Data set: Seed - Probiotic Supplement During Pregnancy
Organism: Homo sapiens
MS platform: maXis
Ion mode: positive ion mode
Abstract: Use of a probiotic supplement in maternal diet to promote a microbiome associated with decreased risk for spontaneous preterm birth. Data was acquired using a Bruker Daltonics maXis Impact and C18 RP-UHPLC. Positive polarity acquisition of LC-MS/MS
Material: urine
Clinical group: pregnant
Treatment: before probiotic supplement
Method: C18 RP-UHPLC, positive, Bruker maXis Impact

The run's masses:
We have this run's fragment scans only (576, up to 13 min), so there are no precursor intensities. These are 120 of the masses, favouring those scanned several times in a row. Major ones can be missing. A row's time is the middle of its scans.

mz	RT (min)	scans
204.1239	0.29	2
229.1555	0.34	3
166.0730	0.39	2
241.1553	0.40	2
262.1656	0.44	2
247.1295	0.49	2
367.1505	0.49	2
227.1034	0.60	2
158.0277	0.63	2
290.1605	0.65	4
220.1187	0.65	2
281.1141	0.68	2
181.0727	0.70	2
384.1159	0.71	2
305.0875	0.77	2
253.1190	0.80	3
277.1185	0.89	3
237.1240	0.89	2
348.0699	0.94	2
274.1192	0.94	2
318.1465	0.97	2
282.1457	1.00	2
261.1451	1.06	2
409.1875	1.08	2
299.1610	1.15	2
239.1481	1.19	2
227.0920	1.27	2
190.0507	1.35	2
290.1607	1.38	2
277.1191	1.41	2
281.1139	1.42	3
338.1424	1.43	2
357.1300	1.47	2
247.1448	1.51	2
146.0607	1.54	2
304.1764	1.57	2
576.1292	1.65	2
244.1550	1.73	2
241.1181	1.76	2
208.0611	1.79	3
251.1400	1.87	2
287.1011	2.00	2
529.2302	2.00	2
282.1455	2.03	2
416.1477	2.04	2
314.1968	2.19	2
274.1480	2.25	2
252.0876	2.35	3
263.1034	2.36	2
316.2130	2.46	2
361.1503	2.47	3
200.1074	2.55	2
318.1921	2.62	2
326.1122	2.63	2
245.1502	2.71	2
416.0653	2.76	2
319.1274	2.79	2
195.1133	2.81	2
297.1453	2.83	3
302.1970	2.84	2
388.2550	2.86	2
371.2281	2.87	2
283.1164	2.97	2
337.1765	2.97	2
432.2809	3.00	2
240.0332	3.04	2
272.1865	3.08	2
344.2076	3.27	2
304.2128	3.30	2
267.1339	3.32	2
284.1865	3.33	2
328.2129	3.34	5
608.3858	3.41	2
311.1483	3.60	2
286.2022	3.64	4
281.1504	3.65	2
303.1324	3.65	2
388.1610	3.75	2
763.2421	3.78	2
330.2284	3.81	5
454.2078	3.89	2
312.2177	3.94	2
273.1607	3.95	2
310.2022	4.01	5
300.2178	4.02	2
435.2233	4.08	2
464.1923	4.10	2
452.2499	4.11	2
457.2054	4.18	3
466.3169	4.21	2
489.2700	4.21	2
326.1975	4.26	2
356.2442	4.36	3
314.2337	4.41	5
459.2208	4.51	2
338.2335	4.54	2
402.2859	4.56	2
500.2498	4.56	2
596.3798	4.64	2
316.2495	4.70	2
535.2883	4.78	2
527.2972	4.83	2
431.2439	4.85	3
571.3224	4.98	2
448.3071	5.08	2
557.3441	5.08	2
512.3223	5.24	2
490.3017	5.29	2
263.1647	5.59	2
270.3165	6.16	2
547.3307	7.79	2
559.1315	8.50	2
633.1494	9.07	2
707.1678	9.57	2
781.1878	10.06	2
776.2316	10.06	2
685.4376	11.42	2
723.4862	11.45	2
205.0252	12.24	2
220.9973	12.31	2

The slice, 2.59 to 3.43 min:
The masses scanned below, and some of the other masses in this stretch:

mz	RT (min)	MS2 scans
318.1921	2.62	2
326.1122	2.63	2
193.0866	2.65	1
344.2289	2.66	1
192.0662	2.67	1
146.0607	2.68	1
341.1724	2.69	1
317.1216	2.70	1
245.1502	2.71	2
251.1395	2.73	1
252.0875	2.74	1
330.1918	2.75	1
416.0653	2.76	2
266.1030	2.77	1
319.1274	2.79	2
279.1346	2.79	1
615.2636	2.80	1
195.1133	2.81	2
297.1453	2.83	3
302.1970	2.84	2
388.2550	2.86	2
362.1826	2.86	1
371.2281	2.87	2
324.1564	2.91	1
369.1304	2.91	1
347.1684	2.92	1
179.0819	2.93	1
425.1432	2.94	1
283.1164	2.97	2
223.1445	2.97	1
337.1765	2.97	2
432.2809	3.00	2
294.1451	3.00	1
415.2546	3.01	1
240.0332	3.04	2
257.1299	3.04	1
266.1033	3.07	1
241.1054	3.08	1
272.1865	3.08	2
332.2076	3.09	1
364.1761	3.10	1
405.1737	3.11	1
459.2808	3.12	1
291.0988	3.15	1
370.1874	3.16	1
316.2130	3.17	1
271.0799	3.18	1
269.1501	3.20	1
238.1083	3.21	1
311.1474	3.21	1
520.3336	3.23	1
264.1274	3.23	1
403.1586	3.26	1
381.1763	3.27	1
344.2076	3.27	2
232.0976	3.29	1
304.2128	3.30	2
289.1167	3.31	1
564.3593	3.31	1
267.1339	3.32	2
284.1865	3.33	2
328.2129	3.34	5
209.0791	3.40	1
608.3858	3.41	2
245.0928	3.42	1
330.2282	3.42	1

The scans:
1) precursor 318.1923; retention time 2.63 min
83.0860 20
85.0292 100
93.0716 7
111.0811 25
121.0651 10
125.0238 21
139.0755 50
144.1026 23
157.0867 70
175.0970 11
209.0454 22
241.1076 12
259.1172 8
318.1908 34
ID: [M+H]+ of CAR 8:1;O2, C15H27NO6 (rule-based lipid annotation). Only the carbons, unsaturation and extra oxygens of the chain are known.
Assigned peaks:
  m/z 83.0860 C6H11+
  m/z 85.0292 C4H5O2+
  m/z 111.0811 C7H11O+
  m/z 121.0651 C8H9O+
  m/z 125.0238 C6H5O3+
  m/z 139.0755 C8H11O2+
  m/z 144.1026 C7H14NO2+
  m/z 157.0867 C8H13O3+
  m/z 175.0970 C8H15O4+
  m/z 241.1076 C12H17O5+
  m/z 318.1908 C15H28NO6+ precursor

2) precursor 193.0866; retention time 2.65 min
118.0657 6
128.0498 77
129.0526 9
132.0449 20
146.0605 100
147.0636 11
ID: Ion formula probably C11H13O3+. This spectrum alone may not be enough to confirm it. Much of the strong signal is not assigned to this ion.

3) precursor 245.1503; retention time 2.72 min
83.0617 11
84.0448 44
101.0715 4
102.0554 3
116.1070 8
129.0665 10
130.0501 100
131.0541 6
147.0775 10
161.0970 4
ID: C11H20N2O4, [M+H]+, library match (level 2). SMILES C(C)CCCC(=O)NC(CCC(N)=O)C(=O)O.
Assigned peaks:
  m/z 84.0448 C4H6NO+
  m/z 101.0715 C4H9N2O+
  m/z 102.0554 C4H8NO2+
  m/z 116.1070 C6H14NO+ (piece *NC(=O)CCCCC)
  m/z 129.0665 C5H9N2O2+
  m/z 130.0501 C5H8NO3+ (piece *C(CCC(N)=O)C(=O)O)
  m/z 147.0775 C5H11N2O3+ (piece *NC(CCC(N)=O)C(=O)O)

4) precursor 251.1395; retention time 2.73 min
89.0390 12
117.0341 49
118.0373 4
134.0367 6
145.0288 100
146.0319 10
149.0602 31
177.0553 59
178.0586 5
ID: Ion formula C13H19N2O3+; adduct and structure open. Class: Cinnamic acids and derivatives.
Assigned peaks:
  m/z 89.0390 C7H5+
  m/z 117.0341 C8H5O+
  m/z 149.0602 C9H9O2+
  m/z 177.0553 C10H9O3+ (C3H10N2 lost)

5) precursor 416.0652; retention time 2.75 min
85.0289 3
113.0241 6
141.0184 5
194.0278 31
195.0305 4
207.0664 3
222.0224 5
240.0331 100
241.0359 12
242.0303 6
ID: C16H18NO10S+; most likely C16H17NO10S as [M+H]+. No structure assigned.
Assigned peaks:
  m/z 113.0241 C5H5O3+
  m/z 141.0184 C6H5O4+
  m/z 194.0278 C9H8NO2S+
  m/z 222.0224 C10H8NO3S+
  m/z 240.0331 C10H10NO4S+
  m/z 242.0303 C9H8NO7+

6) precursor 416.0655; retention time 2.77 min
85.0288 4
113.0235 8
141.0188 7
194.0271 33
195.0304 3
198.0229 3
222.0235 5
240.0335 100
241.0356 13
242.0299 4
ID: Ion formula C16H18NO10S+; adduct and structure open.
Assigned peaks:
  m/z 85.0288 C4H5O2+
  m/z 113.0235 C5H5O3+
  m/z 141.0188 C6H5O4+
  m/z 194.0271 C9H8NO2S+
  m/z 222.0235 C10H8NO3S+
  m/z 240.0335 C10H10NO4S+
  m/z 242.0299 C9H8NO7+

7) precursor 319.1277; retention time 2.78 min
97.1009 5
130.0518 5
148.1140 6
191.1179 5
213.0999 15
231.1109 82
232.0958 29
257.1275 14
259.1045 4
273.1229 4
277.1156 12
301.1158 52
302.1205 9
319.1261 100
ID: C14H20N2NaO5+; most likely C14H20N2O5 as [M+Na]+. No structure assigned.
Possible structures for C14H20N2O5 [M+Na]+ (probability):
  CC(=O)NC(CCCCn1c(C=O)ccc1CO)C(=O)O (in silico): 0.20
  CC=CC1CC(C(=O)O)N2C(=O)CC(O)C(NC(C)=O)C12: 0.07
  something else: 0.73
Assigned peaks:
  m/z 97.1009 C7H13+
  m/z 191.1179 C11H15N2O+
  m/z 213.0999 C11H14N2NaO+
  m/z 231.1109 C11H16N2NaO2+ (C3H4O3 lost)
  m/z 232.0958 C11H15NNaO3+ (C3H5NO2 lost)
  m/z 257.1275 C13H18N2NaO2+ (CH2O3 lost)
  m/z 273.1229 C13H18N2NaO3+ (CH2O2 lost)
  m/z 277.1156 C12H18N2NaO4+ (C2H2O lost)
  m/z 301.1158 C14H18N2NaO4+ (H2O lost)
  m/z 319.1261 C14H20N2NaO5+ precursor

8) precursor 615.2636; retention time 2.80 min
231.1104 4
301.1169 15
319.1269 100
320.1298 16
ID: Appears at about the same time as scan 7, and together they fit one molecule, C14H20N2O5, as [M+Na]+ there and [2M+Na]+ here. So this ion is probably C28H40N4NaO10+.

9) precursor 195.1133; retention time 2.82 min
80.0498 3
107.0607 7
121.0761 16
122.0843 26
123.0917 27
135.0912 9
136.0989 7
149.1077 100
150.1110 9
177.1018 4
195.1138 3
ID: C10H15N2O2+; most likely C10H14N2O2 as [M+H]+. No structure assigned. Class: Diazines.
Possible structures for C10H14N2O2 [M+H]+ (probability):
  4-(5,6-dimethylpyrazin-2-yl)butanoic acid, Cc1ncc(CCCC(=O)O)nc1C: 0.10
  Cc1cnc(C)c(CCCC(=O)O)n1 (in silico): 0.07
  Cc1cnc(CCCC(=O)O)c(C)n1 (in silico): 0.04
  something else: 0.79
Assigned peaks:
  m/z 107.0607 C6H7N2+ (C4H8O2 lost)
  m/z 121.0761 C7H9N2+ (C3H6O2 lost)
  m/z 122.0843 C7H10N2+•
  m/z 123.0917 C7H11N2+ (C3H4O2 lost)
  m/z 149.1077 C9H13N2+ (CH2O2 lost)
  m/z 195.1138 C10H15N2O2+ precursor

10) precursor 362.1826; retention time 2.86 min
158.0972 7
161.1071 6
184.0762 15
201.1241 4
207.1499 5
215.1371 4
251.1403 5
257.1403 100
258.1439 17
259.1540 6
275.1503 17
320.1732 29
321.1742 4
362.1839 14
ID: Neutral losses: C2H2O to 320.1732. Low-mass fragments fit 158.0972 C11H12N+. No confident formula. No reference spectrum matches.

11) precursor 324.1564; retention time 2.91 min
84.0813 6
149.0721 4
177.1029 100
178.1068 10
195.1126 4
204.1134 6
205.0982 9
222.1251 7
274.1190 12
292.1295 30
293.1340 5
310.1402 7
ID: Ion formula probably C15H22N3O5+.
Assigned peaks:
  m/z 84.0813 C5H10N+
  m/z 177.1029 C10H13N2O+
  m/z 204.1134 C11H14N3O+
  m/z 205.0982 C11H13N2O2+
  m/z 222.1251 C11H16N3O2+
  m/z 274.1190 C14H16N3O3+
  m/z 292.1295 C14H18N3O4+ (CH4O lost)
  m/z 310.1402 C14H20N3O5+ (CH2 lost)

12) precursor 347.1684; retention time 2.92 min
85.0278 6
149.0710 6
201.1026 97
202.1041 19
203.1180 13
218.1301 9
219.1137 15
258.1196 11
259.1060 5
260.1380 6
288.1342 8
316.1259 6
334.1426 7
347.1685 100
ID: No confident formula. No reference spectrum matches.

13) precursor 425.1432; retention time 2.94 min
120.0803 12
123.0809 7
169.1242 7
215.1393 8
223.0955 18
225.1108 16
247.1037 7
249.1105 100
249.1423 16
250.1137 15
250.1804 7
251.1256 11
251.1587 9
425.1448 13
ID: Neutral losses: C6H8O6 to 249.1105. Low-mass fragments fit 123.0809 C8H11O+. No confident formula. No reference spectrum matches.

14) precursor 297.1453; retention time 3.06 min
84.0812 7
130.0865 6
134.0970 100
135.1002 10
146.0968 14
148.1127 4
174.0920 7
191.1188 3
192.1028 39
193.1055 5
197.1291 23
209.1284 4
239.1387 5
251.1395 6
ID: This mass peaks at the same time as that of scan 7, and together they fit one molecule, C14H20N2O5, as [M+Na]+ there and [M+H]+ here. That would make the ion C14H21N2O5+.
Possible structures for C14H20N2O5 [M+H]+ (probability):
  CC(=O)NC(CCCCn1cccc1C(=O)CO)C(=O)O (in silico): 0.11
  CC(=O)NC(CCCCn1c(C=O)ccc1CO)C(=O)O (in silico): 0.03
  something else: 0.86
Assigned peaks:
  m/z 84.0812 C5H10N+
  m/z 130.0865 C6H12NO2+
  m/z 134.0970 C9H12N+
  m/z 146.0968 C10H12N+
  m/z 174.0920 C11H12NO+
  m/z 192.1028 C11H14NO2+
  m/z 197.1291 C10H17N2O2+
  m/z 209.1284 C11H17N2O2+ (C3H4O3 lost)
  m/z 239.1387 C12H19N2O3+ (C2H2O2 lost)
  m/z 251.1395 C13H19N2O3+ (CH2O2 lost)

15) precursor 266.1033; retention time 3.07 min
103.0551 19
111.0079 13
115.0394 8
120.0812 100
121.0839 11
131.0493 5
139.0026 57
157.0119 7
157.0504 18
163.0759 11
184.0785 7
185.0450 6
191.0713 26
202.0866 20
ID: [M+H]+ of C13H15NO5, probably N-succinyl-phenylalanine, O=C(O)CCC(=O)NC(Cc1ccccc1)C(=O)O. Class: Carboxylic acids and derivatives.
Possible structures for C13H15NO5 [M+H]+ (probability):
  N-succinyl-phenylalanine, O=C(O)CCC(=O)NC(Cc1ccccc1)C(=O)O: 0.73
  something else: 0.27
Assigned peaks:
  m/z 103.0551 C8H7+
  m/z 111.0079 C5H3O3+
  m/z 115.0394 C5H7O3+
  m/z 120.0812 C8H10N+ phenylalanine immonium
  m/z 131.0493 C9H7O+
  m/z 157.0504 C7H9O4+
  m/z 163.0759 C10H11O2+
  m/z 185.0450 C8H9O5+ (C5H7N lost)
  m/z 191.0713 C11H11O3+ (C2H5NO2 lost)
  m/z 202.0866 C12H12NO2+ (CH2O2 + H2O lost)

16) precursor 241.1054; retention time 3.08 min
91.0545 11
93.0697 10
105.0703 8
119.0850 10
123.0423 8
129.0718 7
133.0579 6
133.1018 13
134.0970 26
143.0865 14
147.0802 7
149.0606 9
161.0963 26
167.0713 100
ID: Low-mass fragments fit 143.0865 C11H11+, 134.0970 C9H12N+, 105.0703 C8H9+, 93.0697 C7H9+, 91.0545 C7H7+. No confident formula. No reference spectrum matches.

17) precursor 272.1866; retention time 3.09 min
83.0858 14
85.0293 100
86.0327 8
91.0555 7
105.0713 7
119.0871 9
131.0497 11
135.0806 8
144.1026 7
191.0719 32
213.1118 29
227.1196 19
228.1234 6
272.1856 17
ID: [M+H]+ of CAR 7:1, C14H25NO4 (rule-based lipid annotation).
Assigned peaks:
  m/z 83.0858 C6H11+
  m/z 85.0293 C4H5O2+
  m/z 91.0555 C7H7+
  m/z 131.0497 C9H7O+
  m/z 135.0806 C9H11O+
  m/z 144.1026 C7H14NO2+
  m/z 272.1856 C14H26NO4+ precursor

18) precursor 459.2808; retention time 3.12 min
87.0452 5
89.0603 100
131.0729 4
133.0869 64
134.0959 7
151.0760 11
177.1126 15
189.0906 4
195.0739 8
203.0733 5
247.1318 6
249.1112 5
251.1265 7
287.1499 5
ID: [M+H]+ of C20H42O11, probably decaethylene glycol, OCCOCCOCCOCCOCCOCCOCCOCCOCCOCCO.
Possible structures for C20H42O11 [M+H]+ (probability):
  decaethylene glycol, OCCOCCOCCOCCOCCOCCOCCOCCOCCOCCO: 0.84
  something else: 0.16
Assigned peaks:
  m/z 87.0452 C4H7O2+
  m/z 89.0603 C4H9O2+ (piece *CCOCCO)
  m/z 133.0869 C6H13O3+ (piece *CCOCCOCCO)
  m/z 151.0760 C9H11O2+
  m/z 177.1126 C8H17O4+ (piece *CCOCCOCCOCCO)

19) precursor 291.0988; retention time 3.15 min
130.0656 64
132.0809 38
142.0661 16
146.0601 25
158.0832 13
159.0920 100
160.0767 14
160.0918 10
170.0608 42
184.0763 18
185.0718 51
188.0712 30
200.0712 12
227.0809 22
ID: Tentatively Malonyltryptophan, O=C(O)CC(=O)NC(Cc1c[nH]c2ccccc12)C(=O)O (C14H14N2O5, [M+H]+). Class: Carboxylic acids and derivatives.
Possible structures for C14H14N2O5 [M+H]+ (probability):
  Malonyltryptophan, O=C(O)CC(=O)NC(Cc1c[nH]c2ccccc12)C(=O)O: 0.66
  something else: 0.34
Assigned peaks:
  m/z 130.0656 C9H8N+
  m/z 132.0809 C9H10N+
  m/z 142.0661 C10H8N+
  m/z 146.0601 C9H8NO+
  m/z 159.0920 C10H11N2+
  m/z 160.0767 C10H10NO+
  m/z 170.0608 C11H8NO+
  m/z 184.0763 C12H10NO+
  m/z 185.0718 C11H9N2O+
  m/z 188.0712 C11H10NO2+
  m/z 200.0712 C12H10NO2+ (C2H5NO3 lost)

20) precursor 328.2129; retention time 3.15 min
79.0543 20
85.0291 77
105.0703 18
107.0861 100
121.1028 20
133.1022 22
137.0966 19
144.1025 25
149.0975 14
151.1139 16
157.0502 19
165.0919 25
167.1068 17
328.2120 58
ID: [M+H]+ of CAR 10:2;O, C17H29NO5 (rule-based lipid annotation). Only the carbons, unsaturation and extra oxygens of the chain are known.
Assigned peaks:
  m/z 79.0543 C6H7+
  m/z 85.0291 C4H5O2+
  m/z 105.0703 C8H9+
  m/z 107.0861 C8H11+
  m/z 133.1022 C10H13+
  m/z 137.0966 C9H13O+
  m/z 144.1025 C7H14NO2+
  m/z 149.0975 C10H13O+
  m/z 157.0502 C7H9O4+
  m/z 165.0919 C10H13O2+
  m/z 167.1068 C10H15O2+
  m/z 328.2120 C17H30NO5+ precursor

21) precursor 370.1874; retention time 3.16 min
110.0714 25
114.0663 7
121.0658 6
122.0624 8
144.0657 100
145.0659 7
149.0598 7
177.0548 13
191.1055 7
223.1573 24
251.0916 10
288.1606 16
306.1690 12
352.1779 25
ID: Neutral losses: H2O to 352.1779. Low-mass fragments fit 144.0657 C6H10NO3+, 121.0658 C8H9O+, 114.0663 C4H8N3O+, 110.0714 C5H8N3+. Possible markers: 110.0714 (histidine immonium). No confident formula. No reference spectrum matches.

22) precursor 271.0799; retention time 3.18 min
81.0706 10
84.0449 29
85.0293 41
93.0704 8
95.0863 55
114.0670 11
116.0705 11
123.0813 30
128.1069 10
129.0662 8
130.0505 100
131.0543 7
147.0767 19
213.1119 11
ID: Ion formula C10H16NaO7+; adduct and structure open. Another ion of the same compound would help confirm this.

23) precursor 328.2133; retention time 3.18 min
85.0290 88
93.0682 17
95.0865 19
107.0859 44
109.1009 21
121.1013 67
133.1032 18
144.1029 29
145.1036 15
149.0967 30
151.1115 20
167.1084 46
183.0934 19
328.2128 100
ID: Lipid: CAR 10:2;O (C17H29NO5, [M+H]+).
Assigned peaks:
  m/z 85.0290 C4H5O2+
  m/z 95.0865 C7H11+
  m/z 107.0859 C8H11+
  m/z 109.1009 C8H13+
  m/z 121.1013 C9H13+
  m/z 144.1029 C7H14NO2+
  m/z 149.0967 C10H13O+
  m/z 151.1115 C10H15O+
  m/z 328.2128 C17H30NO5+ precursor

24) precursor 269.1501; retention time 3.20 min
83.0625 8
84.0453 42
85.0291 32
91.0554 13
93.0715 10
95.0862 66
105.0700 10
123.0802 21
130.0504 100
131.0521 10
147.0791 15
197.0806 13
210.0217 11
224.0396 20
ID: Ion formula probably C13H21N2O4+. A better scan would help confirm this.
Assigned peaks:
  m/z 84.0453 C4H6NO+
  m/z 85.0291 C4H5O2+
  m/z 91.0554 C7H7+
  m/z 95.0862 C7H11+
  m/z 105.0700 C8H9+
  m/z 123.0802 C8H11O+
  m/z 130.0504 C5H8NO3+

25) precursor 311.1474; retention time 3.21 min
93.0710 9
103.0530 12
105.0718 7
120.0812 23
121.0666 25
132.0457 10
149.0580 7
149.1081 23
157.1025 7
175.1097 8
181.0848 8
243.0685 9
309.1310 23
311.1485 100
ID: Low-mass fragments fit 157.1025 C12H13+, 149.1081 C9H13N2+, 120.0812 C8H10N+, 93.0710 C7H9+. Possible markers: 120.0812 (phenylalanine immonium). No confident formula. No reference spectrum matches.

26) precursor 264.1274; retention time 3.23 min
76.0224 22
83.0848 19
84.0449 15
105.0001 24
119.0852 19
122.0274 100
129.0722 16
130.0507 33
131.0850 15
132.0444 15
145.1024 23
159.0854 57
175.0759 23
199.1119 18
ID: Low-mass fragments fit 145.1024 C11H13+, 130.0507 C5H8NO3+, 84.0449 C4H6NO+. No confident formula. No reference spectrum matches.

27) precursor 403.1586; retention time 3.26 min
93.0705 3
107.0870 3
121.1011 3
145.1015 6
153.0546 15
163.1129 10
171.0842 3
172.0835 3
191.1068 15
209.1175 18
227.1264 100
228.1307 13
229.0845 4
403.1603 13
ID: Ion formula C16H28NaO10+; adduct and structure open. A better scan would help confirm this.
Assigned peaks:
  m/z 145.1015 C11H13+
  m/z 153.0546 C8H9O3+
  m/z 163.1129 C11H15O+
  m/z 191.1068 C12H15O2+
  m/z 209.1175 C12H17O3+
  m/z 227.1264 C10H20NaO4+
  m/z 403.1603 C16H28NaO10+ precursor

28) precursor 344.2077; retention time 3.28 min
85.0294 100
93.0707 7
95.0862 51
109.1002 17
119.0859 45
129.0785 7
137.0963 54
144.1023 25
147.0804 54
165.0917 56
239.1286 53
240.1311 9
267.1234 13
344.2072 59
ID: CAR 10:2;O2, C17H29NO6, [M+H]+; acylcarnitine by its class-specific fragments.
Assigned peaks:
  m/z 85.0294 C4H5O2+
  m/z 93.0707 C7H9+
  m/z 95.0862 C7H11+
  m/z 119.0859 C9H11+
  m/z 137.0963 C9H13O+
  m/z 144.1023 C7H14NO2+
  m/z 147.0804 C10H11O+
  m/z 165.0917 C10H13O2+
  m/z 239.1286 C13H19O4+
  m/z 267.1234 C14H19O5+
  m/z 344.2072 C17H30NO6+ precursor

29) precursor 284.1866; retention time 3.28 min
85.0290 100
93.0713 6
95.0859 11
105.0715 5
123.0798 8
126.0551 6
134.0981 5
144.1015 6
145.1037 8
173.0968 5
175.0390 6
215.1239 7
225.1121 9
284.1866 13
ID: Lipid: CAR 8:2 (C15H25NO4, [M+H]+). The chain is known only by its carbons and double bonds.
Assigned peaks:
  m/z 85.0290 C4H5O2+
  m/z 95.0859 C7H11+
  m/z 126.0551 C6H8NO2+
  m/z 144.1015 C7H14NO2+
  m/z 173.0968 C12H13O+
  m/z 225.1121 C12H17O4+ (C3H9N lost)
  m/z 284.1866 C15H26NO4+ precursor

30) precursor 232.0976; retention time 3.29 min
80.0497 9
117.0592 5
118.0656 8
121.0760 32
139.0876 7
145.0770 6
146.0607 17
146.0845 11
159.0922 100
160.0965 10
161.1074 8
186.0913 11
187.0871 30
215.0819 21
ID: Ion formula probably C13H14NO3+. This spectrum alone may not be enough to confirm it. Much of the strong signal is not assigned to this ion.

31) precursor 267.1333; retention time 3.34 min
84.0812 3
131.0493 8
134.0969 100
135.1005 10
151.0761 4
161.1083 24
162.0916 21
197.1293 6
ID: C13H19N2O4+; most likely C13H18N2O4 as [M+H]+. No structure assigned. Class: Carboxylic acids and derivatives. A better scan would help confirm this.
Possible structures for C13H18N2O4 [M+H]+ (probability):
  CC(=O)NC(CCCCn1cccc1C=O)C(=O)O (in silico): 0.16
  something else: 0.84
Assigned peaks:
  m/z 131.0493 C9H7O+
  m/z 134.0969 C9H12N+
  m/z 151.0761 C9H11O2+
  m/z 161.1083 C10H13N2+
  m/z 162.0916 C10H12NO+
  m/z 197.1293 C10H17N2O2+ (C3H2O2 lost)

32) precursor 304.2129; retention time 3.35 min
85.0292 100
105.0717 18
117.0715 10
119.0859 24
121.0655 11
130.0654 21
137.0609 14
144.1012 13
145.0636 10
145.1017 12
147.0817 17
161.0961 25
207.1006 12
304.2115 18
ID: Fragments are those of a acylcarnitine. Mass fits CAR 8:0;O, C15H29NO5, as [M+H]+. Only the carbons, unsaturation and extra oxygens of the chain are known.
Assigned peaks:
  m/z 85.0292 C4H5O2+
  m/z 119.0859 C9H11+
  m/z 121.0655 C8H9O+
  m/z 130.0654 C9H8N+
  m/z 137.0609 C8H9O2+
  m/z 145.1017 C11H13+
  m/z 147.0817 C10H11O+
  m/z 161.0961 C11H13O+
  m/z 304.2115 C15H30NO5+ precursor

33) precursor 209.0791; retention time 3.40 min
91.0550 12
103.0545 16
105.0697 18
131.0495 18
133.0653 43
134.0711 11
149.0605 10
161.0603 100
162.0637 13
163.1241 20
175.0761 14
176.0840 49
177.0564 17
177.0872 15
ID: Low-mass fragments fit 105.0697 C8H9+, 103.0545 C8H7+. No confident formula. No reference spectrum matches.

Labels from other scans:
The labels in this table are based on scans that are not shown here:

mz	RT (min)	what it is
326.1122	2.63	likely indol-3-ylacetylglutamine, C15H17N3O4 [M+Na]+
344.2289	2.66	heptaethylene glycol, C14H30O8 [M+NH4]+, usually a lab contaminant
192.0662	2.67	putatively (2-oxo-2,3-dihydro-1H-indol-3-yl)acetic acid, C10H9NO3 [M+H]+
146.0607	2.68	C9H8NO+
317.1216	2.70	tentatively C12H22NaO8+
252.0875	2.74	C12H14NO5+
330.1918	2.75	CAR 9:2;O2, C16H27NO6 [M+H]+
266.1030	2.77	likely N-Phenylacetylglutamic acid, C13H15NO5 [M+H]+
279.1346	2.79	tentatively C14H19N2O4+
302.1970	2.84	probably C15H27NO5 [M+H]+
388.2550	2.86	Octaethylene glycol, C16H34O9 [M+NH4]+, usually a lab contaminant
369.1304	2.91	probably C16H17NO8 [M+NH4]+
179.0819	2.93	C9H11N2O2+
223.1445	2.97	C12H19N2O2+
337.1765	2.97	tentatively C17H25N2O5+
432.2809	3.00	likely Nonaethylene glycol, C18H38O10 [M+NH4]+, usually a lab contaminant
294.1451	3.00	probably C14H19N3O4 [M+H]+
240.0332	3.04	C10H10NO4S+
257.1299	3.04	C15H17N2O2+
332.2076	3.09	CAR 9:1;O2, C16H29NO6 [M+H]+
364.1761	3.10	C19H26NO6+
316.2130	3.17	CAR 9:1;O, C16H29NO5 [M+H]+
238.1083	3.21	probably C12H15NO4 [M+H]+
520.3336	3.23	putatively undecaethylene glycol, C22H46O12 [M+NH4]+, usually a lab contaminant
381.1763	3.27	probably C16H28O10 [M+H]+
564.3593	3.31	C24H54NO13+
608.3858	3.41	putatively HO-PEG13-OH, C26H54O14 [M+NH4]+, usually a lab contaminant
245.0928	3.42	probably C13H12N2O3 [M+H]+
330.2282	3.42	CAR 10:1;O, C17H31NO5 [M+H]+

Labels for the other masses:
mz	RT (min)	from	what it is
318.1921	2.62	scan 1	CAR 8:1;O2, C15H27NO6 [M+H]+
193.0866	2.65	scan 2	tentatively C11H13O3+ (the spectrum may be mixed)
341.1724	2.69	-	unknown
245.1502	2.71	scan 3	putatively CCCCCC(=O)NC(CCC(N)=O)C(=O)O, C11H20N2O4 [M+H]+
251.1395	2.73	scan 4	C13H19N2O3+
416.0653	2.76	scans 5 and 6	probably C16H17NO10S [M+H]+
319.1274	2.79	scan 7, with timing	probably [M+Na]+ of the molecule that gives 297.1453 (C14H20N2O5)
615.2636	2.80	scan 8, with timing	probably [2M+Na]+ of the molecule that gives 297.1453 (C14H20N2O5)
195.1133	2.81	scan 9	probably C10H14N2O2 [M+H]+
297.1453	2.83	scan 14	probably C14H20N2O5 [M+H]+
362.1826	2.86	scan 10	unknown
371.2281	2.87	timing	probably [M+H]+ of the molecule that gives 388.2550 (Octaethylene glycol), usually a lab contaminant
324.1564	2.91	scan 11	tentatively C15H22N3O5+
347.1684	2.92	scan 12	unknown
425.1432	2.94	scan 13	unknown
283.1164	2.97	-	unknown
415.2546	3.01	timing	probably [M+H]+ of the molecule that gives 432.2809 (likely Nonaethylene glycol), usually a lab contaminant
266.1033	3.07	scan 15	likely N-succinyl-phenylalanine, C13H15NO5 [M+H]+
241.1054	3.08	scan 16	unknown
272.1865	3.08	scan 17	CAR 7:1, C14H25NO4 [M+H]+
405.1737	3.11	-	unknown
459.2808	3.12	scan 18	likely decaethylene glycol, C20H42O11 [M+H]+, usually a lab contaminant
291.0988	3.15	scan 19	tentatively Malonyltryptophan, C14H14N2O5 [M+H]+
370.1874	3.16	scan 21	unknown
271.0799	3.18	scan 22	probably C10H16NaO7+
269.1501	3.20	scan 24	tentatively C13H21N2O4+
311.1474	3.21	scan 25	unknown
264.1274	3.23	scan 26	unknown
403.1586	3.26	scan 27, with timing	probably [M+Na]+ of the molecule that gives 381.1763 (C16H28O10)
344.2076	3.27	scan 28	CAR 10:2;O2, C17H29NO6 [M+H]+
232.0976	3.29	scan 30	tentatively C13H14NO3+ (the spectrum may be mixed)
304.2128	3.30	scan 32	CAR 8:0;O, C15H29NO5 [M+H]+
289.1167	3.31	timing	probably [M+Na]+ of the molecule that gives 267.1339 (C13H18N2O4)
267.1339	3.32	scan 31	probably C13H18N2O4 [M+H]+
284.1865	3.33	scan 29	CAR 8:2, C15H25NO4 [M+H]+
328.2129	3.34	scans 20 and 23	CAR 10:2;O, C17H29NO5 [M+H]+
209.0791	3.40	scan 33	unknown

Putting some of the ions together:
- At 2.83 min, 3 masses probably come from one molecule, C14H20N2O5: 297.1453 [M+H]+, 319.1274 [M+Na]+ and 615.2636 [2M+Na]+.
- At 2.86 min, 2 masses probably come from one molecule, Octaethylene glycol (C16H34O9), usually a lab contaminant: 388.2550 [M+NH4]+ and 371.2281 [M+H]+.
- At 3.00 min, 2 masses probably come from one molecule, likely Nonaethylene glycol (C18H38O10), usually a lab contaminant: 432.2809 [M+NH4]+ and 415.2546 [M+H]+.
- At 3.27 min, 2 masses probably come from one molecule, C16H28O10: 381.1763 [M+H]+ and 403.1586 [M+Na]+.
- At 3.32 min, 2 masses probably come from one molecule, C13H18N2O4: 267.1339 [M+H]+ and 289.1167 [M+Na]+.